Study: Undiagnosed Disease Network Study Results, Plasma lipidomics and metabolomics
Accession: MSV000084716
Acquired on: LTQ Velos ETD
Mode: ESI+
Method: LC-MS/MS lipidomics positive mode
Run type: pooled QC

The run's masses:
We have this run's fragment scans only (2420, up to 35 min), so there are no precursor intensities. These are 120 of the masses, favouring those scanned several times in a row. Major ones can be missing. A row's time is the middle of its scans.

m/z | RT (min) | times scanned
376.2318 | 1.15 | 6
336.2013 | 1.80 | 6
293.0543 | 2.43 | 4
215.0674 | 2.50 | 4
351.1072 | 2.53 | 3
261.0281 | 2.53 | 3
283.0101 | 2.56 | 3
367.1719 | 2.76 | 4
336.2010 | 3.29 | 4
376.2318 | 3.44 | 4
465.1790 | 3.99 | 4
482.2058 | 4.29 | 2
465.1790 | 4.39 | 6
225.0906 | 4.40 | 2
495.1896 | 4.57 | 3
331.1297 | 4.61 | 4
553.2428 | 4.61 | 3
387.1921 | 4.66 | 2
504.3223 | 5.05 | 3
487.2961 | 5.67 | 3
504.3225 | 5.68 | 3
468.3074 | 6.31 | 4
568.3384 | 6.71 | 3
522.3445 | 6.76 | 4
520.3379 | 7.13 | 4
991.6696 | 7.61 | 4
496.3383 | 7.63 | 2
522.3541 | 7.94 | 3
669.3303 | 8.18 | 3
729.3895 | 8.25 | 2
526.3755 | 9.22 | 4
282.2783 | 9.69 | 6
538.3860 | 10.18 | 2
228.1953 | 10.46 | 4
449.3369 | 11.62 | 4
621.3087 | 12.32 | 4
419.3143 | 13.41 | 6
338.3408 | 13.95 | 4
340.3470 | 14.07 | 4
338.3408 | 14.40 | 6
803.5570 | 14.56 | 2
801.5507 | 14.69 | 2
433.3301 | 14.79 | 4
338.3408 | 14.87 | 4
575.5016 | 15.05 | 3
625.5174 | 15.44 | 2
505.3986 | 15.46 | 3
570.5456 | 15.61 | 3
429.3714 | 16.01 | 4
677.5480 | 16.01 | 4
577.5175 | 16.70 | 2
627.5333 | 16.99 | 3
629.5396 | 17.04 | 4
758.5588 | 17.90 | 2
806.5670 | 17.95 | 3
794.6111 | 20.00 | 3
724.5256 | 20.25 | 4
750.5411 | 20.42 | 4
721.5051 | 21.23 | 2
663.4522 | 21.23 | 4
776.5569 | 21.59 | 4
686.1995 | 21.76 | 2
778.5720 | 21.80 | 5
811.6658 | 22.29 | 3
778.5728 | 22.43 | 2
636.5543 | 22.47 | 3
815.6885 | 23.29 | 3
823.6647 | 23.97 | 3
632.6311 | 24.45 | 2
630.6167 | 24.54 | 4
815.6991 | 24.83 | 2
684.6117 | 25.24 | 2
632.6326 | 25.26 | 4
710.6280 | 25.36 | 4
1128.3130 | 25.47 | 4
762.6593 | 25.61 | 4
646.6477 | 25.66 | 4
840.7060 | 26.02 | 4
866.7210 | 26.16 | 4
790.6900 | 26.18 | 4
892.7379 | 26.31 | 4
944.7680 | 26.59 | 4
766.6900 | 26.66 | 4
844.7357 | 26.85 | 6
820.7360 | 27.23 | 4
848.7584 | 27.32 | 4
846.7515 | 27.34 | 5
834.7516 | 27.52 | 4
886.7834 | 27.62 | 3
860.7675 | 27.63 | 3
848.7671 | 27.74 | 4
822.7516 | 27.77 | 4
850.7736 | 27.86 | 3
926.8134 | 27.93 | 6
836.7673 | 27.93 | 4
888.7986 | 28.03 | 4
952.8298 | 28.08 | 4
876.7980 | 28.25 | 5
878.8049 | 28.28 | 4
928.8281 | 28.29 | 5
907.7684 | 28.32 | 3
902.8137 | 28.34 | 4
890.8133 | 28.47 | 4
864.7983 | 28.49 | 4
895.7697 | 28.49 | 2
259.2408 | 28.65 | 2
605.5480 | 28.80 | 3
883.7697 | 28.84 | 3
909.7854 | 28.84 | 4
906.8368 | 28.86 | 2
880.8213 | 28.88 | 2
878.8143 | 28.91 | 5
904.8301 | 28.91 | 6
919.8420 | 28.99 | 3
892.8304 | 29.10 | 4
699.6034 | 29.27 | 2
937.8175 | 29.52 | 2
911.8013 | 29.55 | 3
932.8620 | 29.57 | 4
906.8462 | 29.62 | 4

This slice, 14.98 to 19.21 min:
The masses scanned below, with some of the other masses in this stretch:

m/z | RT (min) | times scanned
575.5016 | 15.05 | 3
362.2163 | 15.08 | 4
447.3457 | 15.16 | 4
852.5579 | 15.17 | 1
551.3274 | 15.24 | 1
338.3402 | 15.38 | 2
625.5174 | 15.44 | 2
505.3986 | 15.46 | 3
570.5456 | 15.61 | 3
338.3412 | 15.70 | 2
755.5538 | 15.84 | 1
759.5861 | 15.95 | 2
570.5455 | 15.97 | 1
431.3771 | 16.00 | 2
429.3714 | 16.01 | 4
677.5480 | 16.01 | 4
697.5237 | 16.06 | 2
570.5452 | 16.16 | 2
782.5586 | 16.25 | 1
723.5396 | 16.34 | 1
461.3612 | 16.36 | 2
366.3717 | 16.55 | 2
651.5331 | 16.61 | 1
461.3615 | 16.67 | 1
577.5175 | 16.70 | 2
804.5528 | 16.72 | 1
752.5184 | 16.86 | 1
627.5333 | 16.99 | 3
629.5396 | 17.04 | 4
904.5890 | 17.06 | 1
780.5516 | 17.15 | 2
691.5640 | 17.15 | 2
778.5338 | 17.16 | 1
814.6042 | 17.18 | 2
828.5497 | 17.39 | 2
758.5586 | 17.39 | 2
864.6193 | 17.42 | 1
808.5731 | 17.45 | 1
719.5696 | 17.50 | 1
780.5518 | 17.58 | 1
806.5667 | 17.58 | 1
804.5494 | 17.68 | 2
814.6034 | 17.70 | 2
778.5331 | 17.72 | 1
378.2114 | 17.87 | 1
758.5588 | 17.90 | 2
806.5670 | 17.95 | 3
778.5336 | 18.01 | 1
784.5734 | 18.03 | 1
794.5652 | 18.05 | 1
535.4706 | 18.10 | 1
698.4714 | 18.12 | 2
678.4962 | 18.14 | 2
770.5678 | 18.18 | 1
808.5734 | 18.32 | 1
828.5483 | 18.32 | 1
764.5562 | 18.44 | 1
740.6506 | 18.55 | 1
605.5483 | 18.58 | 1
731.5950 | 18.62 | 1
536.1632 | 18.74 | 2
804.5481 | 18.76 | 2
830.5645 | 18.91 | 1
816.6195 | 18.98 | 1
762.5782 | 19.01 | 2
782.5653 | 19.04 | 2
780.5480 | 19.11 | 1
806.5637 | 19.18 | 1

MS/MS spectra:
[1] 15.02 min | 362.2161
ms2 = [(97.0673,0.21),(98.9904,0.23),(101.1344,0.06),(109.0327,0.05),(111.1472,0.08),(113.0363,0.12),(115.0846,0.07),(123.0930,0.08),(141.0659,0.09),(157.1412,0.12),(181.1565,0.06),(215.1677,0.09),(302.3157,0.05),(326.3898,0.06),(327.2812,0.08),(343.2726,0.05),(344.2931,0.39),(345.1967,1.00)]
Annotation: The ion is C17H32NO7+. A better scan would help confirm this.

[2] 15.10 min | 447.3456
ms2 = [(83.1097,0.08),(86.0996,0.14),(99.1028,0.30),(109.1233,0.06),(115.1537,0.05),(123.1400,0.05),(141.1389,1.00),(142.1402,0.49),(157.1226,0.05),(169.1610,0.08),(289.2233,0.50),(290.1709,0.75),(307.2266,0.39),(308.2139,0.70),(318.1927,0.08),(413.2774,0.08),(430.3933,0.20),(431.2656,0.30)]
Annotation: Tentative composition C28H47O4+. Some main peaks are unassigned, so the spectrum may be mixed.

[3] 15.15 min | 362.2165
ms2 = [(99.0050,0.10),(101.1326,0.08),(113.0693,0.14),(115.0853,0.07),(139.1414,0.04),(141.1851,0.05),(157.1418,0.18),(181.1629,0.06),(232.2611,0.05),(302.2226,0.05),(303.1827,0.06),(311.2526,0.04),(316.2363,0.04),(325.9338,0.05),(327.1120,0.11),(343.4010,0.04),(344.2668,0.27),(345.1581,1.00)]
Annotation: The ion is C17H32NO7+. A better scan would help confirm this.

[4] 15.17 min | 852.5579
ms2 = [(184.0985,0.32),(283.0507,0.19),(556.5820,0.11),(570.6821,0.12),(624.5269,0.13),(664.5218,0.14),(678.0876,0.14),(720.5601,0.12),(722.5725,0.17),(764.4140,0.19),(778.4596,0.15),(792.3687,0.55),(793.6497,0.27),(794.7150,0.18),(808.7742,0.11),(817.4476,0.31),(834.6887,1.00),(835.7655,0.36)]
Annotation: Tentative composition C43H83NO13P+.

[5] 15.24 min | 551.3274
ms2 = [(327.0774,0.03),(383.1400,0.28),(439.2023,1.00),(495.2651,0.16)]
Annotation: Tentatively bis(2,4-ditert-butylphenyl) phenyl phosphate, CC(C)(C)c1ccc(OP(=O)(Oc2ccccc2)Oc2ccc(C(C)(C)C)cc2C(C)(C)C)c(C(C)(C)C)c1 (C34H47O4P, [M+H]+). Class: Organic phosphoric acids and derivatives.
Peak assignments: 383.1400: C22H24O4P+ (loss of C12H24); 439.2023: C26H32O4P+ (loss of C8H16); 495.2651: C30H40O4P+ (loss of C4H8)
Structure candidates for C34H47O4P [M+H]+, most likely first: bis(2,4-ditert-butylphenyl) phenyl phosphate, CC(C)(C)c1ccc(OP(=O)(Oc2ccccc2)Oc2ccc(C(C)(C)C)cc2C(C)(C)C)c(C(C)(C)C)c1, p=0.55; other, p=0.45

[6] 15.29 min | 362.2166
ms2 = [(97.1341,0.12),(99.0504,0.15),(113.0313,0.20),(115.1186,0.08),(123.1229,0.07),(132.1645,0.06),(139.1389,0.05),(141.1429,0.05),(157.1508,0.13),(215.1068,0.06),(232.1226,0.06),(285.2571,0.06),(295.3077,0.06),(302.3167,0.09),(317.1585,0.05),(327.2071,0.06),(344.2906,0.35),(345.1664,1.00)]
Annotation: The ion is C17H32NO7+. A better scan would help confirm this.

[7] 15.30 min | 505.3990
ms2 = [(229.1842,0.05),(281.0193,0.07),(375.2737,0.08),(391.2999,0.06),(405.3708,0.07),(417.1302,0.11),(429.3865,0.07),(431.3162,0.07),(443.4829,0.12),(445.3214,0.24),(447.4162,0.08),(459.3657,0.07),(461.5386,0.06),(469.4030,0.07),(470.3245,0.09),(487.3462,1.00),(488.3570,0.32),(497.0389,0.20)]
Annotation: Tentative composition C30H53N2O4+. A better scan would help confirm this.

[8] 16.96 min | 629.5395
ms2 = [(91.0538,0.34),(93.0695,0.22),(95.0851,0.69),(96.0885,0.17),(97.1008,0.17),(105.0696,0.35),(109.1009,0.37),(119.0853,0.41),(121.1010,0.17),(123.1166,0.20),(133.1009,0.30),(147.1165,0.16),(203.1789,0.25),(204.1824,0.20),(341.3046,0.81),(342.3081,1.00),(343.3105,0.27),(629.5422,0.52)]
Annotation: Tentative composition C41H71O4+. Class: Glycerolipids. The selected precursor is its M+2 isotope peak.

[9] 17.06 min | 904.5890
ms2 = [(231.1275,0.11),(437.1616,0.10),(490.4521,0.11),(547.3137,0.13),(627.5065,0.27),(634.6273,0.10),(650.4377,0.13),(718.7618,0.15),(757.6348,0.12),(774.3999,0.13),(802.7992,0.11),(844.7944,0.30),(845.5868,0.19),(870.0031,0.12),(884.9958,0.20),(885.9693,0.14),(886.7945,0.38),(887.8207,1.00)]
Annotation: Tentative composition C47H87NO13P+. Some main peaks are unassigned, so the spectrum may be mixed.

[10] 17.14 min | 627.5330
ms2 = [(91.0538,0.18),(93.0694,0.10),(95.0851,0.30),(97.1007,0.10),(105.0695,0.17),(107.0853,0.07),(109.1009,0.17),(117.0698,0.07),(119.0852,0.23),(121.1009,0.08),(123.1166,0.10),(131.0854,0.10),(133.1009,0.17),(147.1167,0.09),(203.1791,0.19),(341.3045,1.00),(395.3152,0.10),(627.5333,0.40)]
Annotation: Tentative composition C41H71O4+.
Peak assignments: 91.0538: C7H7+; 93.0694: C7H9+; 95.0851: C7H11+; 97.1007: C7H13+; 105.0695: C8H9+; 107.0853: C8H11+; 109.1009: C8H13+; 117.0698: C9H9+; 119.0852: C9H11+; 121.1009: C9H13+; 123.1166: C9H15+; 131.0854: C10H11+; 133.1009: C10H13+; 147.1167: C11H15+; 203.1791: C15H23+; 341.3045: C21H41O3+; 395.3152: C24H43O4+; 627.5333: C41H71O4+ (precursor)

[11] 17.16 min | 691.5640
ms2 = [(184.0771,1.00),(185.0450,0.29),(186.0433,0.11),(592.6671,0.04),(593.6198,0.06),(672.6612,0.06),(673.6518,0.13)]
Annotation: Reads as inorganic or metal-containing ion. A better scan would help confirm this.

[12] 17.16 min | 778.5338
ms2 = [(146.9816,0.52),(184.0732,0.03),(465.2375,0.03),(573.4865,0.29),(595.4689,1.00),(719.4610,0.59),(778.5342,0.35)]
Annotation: Tentative composition C42H78NNaO8P+. Class: Glycerophospholipids.
Peak assignments: 146.9816: C2H5NaO4P+; 719.4610: C39H69NaO8P+ (loss of C3H9N); 778.5342: C42H78NNaO8P+ (precursor)

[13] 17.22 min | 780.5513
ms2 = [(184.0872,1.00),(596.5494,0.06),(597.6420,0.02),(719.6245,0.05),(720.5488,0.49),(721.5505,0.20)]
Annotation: Tentative composition C44H79NO8P+. Class: Glycerophospholipids. A better scan would help confirm this.
Peak assignments: 184.0872: C13H12O+•

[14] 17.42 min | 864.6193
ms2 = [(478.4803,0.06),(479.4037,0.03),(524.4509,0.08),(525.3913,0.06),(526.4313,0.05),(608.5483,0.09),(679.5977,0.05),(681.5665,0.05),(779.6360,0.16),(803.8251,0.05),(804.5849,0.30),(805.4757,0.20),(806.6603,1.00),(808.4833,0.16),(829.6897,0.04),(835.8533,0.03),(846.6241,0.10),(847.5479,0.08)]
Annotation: Tentative composition C46H90NO11S+. A better scan would help confirm this. Some main peaks are unassigned, so the spectrum may be mixed.

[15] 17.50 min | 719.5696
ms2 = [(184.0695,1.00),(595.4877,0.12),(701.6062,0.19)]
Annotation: Tentative composition C39H80N2O7P+. A better scan would help confirm this.

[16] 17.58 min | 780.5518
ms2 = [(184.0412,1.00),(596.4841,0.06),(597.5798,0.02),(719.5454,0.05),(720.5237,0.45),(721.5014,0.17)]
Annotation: The ion is C44H79NO8P+. Some main peaks are unassigned, so the spectrum may be mixed.

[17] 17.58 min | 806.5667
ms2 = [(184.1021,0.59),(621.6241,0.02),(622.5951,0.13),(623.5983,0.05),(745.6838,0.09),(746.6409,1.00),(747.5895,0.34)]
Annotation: Tentative composition C46H81NO8P+. A better scan would help confirm this. Some main peaks are unassigned, so the spectrum may be mixed.

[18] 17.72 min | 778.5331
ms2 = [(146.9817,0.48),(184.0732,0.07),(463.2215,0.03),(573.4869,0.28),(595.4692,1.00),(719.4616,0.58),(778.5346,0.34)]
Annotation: Tentative composition C42H78NNaO8P+. Class: Glycerophospholipids.
Peak assignments: 146.9817: C2H5NaO4P+; 573.4869: C37H65O4+; 719.4616: C39H69NaO8P+ (loss of C3H9N); 778.5346: C42H78NNaO8P+ (precursor)

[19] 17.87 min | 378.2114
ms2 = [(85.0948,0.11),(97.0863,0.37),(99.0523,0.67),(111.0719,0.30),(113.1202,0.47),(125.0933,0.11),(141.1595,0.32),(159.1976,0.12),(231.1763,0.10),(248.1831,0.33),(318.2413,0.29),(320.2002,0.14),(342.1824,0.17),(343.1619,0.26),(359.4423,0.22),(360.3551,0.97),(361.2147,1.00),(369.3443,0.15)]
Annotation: Tentative composition C17H32NO8+. A better scan would help confirm this.

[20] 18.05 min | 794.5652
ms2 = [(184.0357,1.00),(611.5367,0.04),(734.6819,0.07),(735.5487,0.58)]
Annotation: Tentative composition C45H81NO8P+. A better scan would help confirm this.
Peak assignments: 184.0357: C4H11NO5P+

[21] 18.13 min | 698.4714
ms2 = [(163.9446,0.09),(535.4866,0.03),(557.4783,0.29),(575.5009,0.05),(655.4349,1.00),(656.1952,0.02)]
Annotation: The ion is C36H70NNaO8P+. A better scan would help confirm this.

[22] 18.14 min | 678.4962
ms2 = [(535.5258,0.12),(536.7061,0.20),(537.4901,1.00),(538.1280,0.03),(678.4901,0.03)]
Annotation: Tentative composition C36H71NO8P+. The selected precursor is its M+2 isotope peak.

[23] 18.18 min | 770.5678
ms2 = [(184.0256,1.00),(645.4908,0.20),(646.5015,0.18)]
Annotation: Tentative composition C43H81NO8P+. A better scan would help confirm this.

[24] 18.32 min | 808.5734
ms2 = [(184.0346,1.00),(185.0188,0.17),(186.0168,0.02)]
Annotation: Tentative composition C46H81NO8P+. The selected precursor is its M+2 isotope peak.

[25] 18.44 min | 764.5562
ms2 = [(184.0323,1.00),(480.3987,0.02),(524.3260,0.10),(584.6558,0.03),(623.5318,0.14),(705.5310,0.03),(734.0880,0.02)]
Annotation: Tentative composition C44H79NO7P+. A better scan would help confirm this.

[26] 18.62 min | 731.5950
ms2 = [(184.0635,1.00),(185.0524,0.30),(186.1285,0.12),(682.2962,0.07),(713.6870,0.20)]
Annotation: Tentatively the lipid SM 36:2;O2 (C41H81N2O6P, [M+H]+). The selected precursor is its M+2 isotope peak.

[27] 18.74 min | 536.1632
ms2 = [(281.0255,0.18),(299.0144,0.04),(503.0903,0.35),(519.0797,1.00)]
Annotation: Reads as siloxane background ion. A better scan would help confirm this.

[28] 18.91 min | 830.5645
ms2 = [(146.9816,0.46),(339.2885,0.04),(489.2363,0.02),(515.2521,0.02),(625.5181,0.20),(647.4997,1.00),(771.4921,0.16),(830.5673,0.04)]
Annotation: Ion C46H82NNaO8P+, likely [M+Na]+ of C46H82NO8P; structure open. Class: Glycerophospholipids.
Peak assignments: 146.9816: C2H5NaO4P+; 771.4921: C43H73NaO8P+ (loss of C3H9N); 830.5673: C46H82NNaO8P+ (precursor)

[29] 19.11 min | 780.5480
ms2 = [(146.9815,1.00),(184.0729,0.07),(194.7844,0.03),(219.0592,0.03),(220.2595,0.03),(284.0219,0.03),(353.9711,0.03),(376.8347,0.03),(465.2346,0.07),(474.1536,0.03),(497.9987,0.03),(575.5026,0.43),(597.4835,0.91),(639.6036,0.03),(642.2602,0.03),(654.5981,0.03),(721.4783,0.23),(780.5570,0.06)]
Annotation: Ion C42H80NNaO8P+, likely [M+Na]+ of C42H80NO8P; structure open. Class: Glycerophospholipids.
Peak assignments: 146.9815: C2H5NaO4P+; 575.5026: C37H67O4+; 721.4783: C39H71NaO8P+ (loss of C3H9N); 780.5570: C42H80NNaO8P+ (precursor)

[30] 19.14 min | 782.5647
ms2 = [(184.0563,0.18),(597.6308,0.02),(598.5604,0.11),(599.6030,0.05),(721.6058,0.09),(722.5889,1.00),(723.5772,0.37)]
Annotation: Tentative composition C44H81NO8P+.

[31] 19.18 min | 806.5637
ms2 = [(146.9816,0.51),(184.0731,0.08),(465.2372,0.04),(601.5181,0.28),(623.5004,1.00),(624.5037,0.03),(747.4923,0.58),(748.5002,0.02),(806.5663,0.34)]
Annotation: Tentative composition C44H82NNaO8P+. Class: Glycerophospholipids.
Peak assignments: 146.9816: C2H5NaO4P+; 747.4923: C41H73NaO8P+ (loss of C3H9N); 806.5663: C44H82NNaO8P+ (precursor)

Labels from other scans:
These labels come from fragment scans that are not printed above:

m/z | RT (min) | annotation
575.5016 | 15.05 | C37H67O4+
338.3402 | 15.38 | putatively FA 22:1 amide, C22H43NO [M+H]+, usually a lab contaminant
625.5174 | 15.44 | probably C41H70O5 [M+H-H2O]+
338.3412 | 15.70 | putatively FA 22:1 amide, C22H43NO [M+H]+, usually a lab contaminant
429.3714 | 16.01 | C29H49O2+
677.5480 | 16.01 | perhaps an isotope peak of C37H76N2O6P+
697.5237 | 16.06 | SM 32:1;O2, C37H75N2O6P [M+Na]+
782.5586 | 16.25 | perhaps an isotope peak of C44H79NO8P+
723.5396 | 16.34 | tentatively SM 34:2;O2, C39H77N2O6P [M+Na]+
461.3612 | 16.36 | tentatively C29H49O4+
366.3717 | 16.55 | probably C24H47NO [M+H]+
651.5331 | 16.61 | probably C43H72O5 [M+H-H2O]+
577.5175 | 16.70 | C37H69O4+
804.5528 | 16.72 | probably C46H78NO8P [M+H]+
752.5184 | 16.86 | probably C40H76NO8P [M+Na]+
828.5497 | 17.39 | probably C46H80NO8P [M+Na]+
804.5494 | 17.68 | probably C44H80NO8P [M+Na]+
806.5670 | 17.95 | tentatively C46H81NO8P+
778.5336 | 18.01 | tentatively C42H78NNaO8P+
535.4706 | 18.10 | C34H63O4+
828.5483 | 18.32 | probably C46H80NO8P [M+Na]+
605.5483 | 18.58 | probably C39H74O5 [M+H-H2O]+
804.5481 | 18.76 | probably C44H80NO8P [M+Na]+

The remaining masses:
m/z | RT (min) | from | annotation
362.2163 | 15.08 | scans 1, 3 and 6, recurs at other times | probably C17H32NO7+ (perhaps background, or a peak's tail)
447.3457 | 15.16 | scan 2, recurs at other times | tentatively C28H47O4+ (the spectrum may be mixed) (perhaps background, or a peak's tail)
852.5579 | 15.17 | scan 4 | tentatively C43H83NO13P+
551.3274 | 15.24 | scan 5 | tentatively bis(2,4-ditert-butylphenyl) phenyl phosphate, C34H47O4P [M+H]+, usually a lab contaminant
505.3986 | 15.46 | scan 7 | tentatively C30H53N2O4+
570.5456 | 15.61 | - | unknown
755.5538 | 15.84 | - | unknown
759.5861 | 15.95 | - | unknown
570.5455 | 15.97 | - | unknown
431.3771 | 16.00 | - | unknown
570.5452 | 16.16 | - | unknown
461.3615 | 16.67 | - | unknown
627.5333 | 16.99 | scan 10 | tentatively C41H71O4+
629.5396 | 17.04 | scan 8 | perhaps an isotope peak of C41H71O4+
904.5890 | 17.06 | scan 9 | tentatively C47H87NO13P+ (the spectrum may be mixed)
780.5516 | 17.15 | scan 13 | tentatively C44H79NO8P+
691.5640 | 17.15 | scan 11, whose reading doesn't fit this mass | unknown
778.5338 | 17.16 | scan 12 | tentatively C42H78NNaO8P+
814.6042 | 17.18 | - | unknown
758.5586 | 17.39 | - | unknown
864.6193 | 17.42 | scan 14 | tentatively C46H90NO11S+ (the spectrum may be mixed)
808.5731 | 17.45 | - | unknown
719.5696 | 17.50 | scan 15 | tentatively C39H80N2O7P+
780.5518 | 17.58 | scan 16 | probably C44H79NO8P+ (the spectrum may be mixed)
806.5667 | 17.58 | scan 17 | tentatively C46H81NO8P+ (the spectrum may be mixed)
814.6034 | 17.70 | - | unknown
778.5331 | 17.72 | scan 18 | tentatively C42H78NNaO8P+
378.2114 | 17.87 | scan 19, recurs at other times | tentatively C17H32NO8+ (perhaps background, or a peak's tail)
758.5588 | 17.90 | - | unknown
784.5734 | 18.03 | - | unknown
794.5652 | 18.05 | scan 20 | tentatively C45H81NO8P+
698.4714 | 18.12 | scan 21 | probably C36H70NNaO8P+
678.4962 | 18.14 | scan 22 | perhaps an isotope peak of C36H71NO8P+
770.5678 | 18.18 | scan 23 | tentatively C43H81NO8P+
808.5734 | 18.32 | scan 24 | perhaps an isotope peak of C46H81NO8P+
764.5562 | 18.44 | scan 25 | tentatively C44H79NO7P+
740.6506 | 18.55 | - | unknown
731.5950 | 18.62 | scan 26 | perhaps an isotope peak of C41H82N2O6P+
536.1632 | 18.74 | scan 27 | probably a siloxane background ion
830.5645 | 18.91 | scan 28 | probably C46H82NO8P [M+Na]+
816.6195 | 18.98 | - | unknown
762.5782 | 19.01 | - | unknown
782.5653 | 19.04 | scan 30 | tentatively C44H81NO8P+
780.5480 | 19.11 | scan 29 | probably C42H80NO8P [M+Na]+
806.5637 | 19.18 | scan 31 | tentatively C44H82NNaO8P+